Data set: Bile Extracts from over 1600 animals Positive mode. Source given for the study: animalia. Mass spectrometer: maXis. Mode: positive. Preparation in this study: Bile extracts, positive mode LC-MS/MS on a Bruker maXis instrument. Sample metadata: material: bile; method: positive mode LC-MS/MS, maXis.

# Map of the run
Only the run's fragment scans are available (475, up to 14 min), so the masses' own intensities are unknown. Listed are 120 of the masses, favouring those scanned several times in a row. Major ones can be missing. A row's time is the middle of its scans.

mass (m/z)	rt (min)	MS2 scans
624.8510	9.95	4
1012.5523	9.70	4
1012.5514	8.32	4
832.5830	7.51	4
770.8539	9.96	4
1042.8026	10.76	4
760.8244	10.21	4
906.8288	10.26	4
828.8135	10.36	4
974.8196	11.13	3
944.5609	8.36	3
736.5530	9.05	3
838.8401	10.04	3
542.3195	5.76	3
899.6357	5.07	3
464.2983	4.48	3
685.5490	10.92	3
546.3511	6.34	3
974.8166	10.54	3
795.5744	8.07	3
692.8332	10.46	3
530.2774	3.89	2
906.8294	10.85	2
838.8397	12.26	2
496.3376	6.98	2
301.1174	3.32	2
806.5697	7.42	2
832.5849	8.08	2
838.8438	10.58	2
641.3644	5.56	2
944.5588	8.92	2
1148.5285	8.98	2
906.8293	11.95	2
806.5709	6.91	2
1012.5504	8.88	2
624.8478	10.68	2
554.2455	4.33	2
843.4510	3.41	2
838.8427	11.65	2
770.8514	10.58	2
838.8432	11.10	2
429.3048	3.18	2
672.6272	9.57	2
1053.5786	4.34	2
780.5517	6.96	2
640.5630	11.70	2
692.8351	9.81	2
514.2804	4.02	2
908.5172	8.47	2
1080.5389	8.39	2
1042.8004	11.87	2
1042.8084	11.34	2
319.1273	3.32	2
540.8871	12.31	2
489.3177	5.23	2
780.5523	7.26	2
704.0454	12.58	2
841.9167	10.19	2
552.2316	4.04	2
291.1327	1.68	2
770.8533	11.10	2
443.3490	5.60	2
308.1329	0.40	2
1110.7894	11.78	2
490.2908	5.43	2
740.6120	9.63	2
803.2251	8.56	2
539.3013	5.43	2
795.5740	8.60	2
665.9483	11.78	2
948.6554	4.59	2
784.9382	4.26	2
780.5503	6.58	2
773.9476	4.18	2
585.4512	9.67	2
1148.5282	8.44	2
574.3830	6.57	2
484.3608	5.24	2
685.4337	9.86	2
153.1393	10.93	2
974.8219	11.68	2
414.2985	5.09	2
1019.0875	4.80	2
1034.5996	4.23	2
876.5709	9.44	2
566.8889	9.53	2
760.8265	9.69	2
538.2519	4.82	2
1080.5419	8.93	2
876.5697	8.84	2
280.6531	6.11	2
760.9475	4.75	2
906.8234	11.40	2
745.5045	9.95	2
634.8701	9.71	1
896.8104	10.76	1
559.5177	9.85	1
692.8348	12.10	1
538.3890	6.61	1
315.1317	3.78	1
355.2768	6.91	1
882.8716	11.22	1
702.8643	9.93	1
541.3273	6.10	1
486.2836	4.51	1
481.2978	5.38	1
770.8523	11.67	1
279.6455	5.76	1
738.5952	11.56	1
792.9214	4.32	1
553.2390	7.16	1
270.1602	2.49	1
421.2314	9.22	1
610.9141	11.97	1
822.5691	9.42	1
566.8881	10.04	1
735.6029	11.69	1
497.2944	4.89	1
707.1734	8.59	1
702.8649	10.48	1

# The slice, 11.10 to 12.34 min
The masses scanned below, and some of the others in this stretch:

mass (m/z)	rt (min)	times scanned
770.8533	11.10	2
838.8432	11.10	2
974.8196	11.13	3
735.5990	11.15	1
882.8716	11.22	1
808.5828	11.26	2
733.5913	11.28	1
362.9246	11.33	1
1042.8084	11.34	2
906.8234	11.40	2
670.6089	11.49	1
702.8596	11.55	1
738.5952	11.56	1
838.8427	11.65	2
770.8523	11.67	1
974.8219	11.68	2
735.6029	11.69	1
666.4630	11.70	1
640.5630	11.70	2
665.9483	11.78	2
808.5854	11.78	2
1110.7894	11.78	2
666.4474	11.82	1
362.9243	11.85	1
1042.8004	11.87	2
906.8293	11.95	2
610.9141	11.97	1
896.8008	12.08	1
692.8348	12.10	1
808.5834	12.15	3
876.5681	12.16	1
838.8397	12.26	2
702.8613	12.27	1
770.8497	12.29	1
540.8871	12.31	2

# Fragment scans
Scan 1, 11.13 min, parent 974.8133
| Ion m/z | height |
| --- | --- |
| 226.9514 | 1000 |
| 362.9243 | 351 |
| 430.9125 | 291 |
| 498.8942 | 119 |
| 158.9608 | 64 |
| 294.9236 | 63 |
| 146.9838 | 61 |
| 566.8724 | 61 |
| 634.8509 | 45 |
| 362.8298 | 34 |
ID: Reads as salt cluster ion.

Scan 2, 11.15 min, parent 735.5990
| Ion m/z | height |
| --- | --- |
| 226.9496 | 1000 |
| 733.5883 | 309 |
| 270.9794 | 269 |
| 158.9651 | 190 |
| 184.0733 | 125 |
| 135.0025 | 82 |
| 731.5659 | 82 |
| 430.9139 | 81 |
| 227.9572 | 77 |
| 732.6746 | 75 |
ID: Ion formula probably C40H84N2O7P+.

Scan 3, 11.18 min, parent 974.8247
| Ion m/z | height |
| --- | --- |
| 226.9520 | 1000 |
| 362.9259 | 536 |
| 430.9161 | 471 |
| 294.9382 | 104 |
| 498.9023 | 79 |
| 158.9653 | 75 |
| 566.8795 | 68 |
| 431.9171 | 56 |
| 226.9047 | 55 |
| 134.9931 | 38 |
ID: Likely salt cluster ion: C14H14O28Na15+.

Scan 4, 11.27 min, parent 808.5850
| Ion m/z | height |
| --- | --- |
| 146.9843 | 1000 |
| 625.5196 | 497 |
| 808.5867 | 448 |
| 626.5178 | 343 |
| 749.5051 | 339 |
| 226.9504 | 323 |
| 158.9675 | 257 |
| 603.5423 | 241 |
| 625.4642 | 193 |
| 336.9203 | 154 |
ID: Ion formula probably C44H84NNaO8P+. Class: Glycerophospholipids.
Peak formulas, by exact mass:
  m/z 808.5867 precursor
  m/z 749.5051 C41H75NaO8P+ loss of C3H9N
  m/z 146.9843 C4H4O4P+

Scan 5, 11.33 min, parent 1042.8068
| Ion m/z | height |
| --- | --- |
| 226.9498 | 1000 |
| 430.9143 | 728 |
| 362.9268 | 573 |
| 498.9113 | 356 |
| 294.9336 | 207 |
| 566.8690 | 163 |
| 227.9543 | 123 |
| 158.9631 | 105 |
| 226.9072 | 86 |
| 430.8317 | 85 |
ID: Reads as salt cluster ion.

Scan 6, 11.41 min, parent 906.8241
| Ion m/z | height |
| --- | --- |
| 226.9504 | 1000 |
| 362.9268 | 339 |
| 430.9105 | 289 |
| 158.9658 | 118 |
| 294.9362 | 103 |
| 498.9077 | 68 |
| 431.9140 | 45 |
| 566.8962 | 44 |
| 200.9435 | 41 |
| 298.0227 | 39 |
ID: Reads as salt cluster ion.

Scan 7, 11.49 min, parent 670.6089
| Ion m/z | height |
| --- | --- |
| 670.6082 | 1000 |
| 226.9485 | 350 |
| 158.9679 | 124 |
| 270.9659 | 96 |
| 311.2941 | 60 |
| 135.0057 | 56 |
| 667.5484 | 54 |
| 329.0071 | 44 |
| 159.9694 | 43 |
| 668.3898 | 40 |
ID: Reads as inorganic or metal-containing ion. A better scan would help confirm this.

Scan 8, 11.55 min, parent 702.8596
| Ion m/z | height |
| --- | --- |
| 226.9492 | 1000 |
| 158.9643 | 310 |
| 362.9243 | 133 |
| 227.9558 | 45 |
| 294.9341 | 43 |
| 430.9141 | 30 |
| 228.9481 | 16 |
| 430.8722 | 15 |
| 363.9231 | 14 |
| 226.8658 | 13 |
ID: Reads as salt cluster ion. A better scan would help confirm this.

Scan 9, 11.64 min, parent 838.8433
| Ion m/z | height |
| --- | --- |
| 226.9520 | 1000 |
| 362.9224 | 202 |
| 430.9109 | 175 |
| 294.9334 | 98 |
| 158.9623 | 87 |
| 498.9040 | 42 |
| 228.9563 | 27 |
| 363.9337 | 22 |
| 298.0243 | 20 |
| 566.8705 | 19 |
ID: Reads as salt cluster ion.

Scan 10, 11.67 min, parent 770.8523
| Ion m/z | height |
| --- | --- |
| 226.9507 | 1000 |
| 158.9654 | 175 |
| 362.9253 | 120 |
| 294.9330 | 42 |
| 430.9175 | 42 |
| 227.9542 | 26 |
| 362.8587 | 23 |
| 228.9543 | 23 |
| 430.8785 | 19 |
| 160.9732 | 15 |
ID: Reads as salt cluster ion.

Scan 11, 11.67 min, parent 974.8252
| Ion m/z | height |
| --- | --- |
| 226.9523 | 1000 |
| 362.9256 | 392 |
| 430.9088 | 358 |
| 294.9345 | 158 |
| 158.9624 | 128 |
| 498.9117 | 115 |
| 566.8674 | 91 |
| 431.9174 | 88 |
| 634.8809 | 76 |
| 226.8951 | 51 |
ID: Ion formula probably C63H108NO6+. A better scan would help confirm this. Much of the strong signal is not assigned to this ion.

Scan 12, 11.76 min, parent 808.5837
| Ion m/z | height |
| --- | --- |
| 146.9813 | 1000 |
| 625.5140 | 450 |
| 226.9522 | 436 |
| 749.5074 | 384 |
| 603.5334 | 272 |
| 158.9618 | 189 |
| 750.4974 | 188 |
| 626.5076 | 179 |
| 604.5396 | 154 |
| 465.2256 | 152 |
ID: A weak lead: PC O-36:3;O, C44H84NO8P, [M+Na]+.
Peak formulas, by exact mass:
  m/z 750.4974 C40H74NNaO8P+ loss of C4H10
  m/z 749.5074 C41H75NaO8P+ loss of C3H9N
  m/z 146.9813 C2H5NaO4P+

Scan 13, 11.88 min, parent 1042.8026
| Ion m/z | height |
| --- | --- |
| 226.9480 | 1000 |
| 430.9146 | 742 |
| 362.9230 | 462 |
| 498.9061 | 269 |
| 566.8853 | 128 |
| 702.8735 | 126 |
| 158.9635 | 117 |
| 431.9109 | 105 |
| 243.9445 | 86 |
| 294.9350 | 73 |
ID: Reads as salt cluster ion.

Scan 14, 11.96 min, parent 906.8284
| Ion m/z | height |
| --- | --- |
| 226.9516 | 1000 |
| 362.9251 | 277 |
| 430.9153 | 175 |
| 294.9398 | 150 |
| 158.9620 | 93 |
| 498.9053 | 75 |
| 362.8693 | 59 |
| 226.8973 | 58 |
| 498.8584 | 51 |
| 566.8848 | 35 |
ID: Reads as salt cluster ion.

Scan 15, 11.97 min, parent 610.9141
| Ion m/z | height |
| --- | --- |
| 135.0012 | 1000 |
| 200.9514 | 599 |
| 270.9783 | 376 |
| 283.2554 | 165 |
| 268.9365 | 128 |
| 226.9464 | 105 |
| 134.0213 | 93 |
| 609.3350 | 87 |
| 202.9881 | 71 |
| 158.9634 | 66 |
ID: Reads as inorganic or metal-containing ion. A better scan would help confirm this.

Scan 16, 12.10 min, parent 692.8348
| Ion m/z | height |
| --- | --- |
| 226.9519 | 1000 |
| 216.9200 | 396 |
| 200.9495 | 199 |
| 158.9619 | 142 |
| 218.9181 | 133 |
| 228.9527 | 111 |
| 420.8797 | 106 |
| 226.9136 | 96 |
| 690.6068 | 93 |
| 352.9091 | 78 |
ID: Reads as inorganic or metal-containing ion.

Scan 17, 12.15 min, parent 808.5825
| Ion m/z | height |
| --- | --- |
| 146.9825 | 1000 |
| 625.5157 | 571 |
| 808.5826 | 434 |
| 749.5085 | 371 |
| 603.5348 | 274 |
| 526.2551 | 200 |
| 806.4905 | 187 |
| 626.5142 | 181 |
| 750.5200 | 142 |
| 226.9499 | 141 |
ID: Ion formula C44H84NNaO8P+; adduct and structure open. Class: Glycerophospholipids.
Peak formulas, by exact mass:
  m/z 808.5826 precursor
  m/z 749.5085 C41H75NaO8P+ loss of C3H9N
  m/z 526.2551 C24H42NNaO8P+
  m/z 146.9825 C2H5NaO4P+

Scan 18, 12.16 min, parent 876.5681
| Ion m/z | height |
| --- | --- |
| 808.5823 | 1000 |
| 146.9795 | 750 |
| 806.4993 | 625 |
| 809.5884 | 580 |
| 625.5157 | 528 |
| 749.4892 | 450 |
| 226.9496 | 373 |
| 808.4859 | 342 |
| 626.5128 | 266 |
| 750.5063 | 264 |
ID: Ion formula probably C47H84NNaO10P+. Another ion of the same compound would help confirm this.
Peak formulas, by exact mass:
  m/z 806.4993 C42H74NNaO10P+ loss of C5H10

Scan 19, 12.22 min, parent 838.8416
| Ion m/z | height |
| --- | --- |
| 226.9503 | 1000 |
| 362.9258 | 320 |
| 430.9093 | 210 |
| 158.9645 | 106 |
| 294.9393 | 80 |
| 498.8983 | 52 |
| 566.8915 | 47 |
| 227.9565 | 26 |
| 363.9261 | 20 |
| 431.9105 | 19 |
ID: Reads as salt cluster ion.

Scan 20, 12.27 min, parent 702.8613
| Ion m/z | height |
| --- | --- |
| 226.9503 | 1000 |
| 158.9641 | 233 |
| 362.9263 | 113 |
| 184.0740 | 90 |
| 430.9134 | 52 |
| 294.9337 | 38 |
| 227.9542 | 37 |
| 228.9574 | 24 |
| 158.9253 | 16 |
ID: Reads as salt cluster ion. A better scan would help confirm this.

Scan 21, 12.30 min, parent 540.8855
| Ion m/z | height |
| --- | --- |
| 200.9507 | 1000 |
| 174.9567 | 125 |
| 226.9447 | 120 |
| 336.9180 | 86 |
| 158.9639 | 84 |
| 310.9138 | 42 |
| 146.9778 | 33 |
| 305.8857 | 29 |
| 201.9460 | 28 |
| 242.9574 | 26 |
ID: Reads as inorganic or metal-containing ion.

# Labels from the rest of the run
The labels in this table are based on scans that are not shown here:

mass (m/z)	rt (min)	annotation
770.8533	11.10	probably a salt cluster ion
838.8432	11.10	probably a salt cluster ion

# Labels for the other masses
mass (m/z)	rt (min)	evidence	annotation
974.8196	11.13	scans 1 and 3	probably a salt cluster ion
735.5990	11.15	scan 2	tentatively C40H84N2O7P+
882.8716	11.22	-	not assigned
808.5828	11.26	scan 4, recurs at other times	tentatively C44H84NNaO8P+ (perhaps background, or a peak's tail)
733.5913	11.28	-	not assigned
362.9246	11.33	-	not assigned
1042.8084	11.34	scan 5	probably a salt cluster ion
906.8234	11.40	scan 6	probably a salt cluster ion
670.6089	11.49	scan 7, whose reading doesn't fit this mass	not assigned
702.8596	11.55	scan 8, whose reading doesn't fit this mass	not assigned
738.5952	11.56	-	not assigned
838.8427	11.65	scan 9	probably a salt cluster ion
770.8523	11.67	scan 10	probably a salt cluster ion
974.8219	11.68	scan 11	tentatively C63H108NO6+ (the spectrum may be mixed)
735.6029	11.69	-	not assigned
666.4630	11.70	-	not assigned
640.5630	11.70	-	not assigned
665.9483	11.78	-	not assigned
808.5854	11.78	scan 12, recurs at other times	tentatively PC O-36:3;O, C44H84NO8P [M+Na]+ (perhaps background, or a peak's tail)
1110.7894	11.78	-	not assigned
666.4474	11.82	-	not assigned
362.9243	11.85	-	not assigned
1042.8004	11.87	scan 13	probably a salt cluster ion
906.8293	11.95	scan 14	probably a salt cluster ion
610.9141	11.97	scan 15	probably an inorganic or metal-containing ion
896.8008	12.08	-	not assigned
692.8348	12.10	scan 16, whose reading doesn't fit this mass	not assigned
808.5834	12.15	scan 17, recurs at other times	C44H84NNaO8P+ (perhaps background, or a peak's tail)
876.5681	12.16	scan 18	tentatively C47H84NNaO10P+
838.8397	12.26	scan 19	probably a salt cluster ion
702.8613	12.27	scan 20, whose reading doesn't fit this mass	not assigned
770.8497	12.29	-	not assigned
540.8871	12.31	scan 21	probably an inorganic or metal-containing ion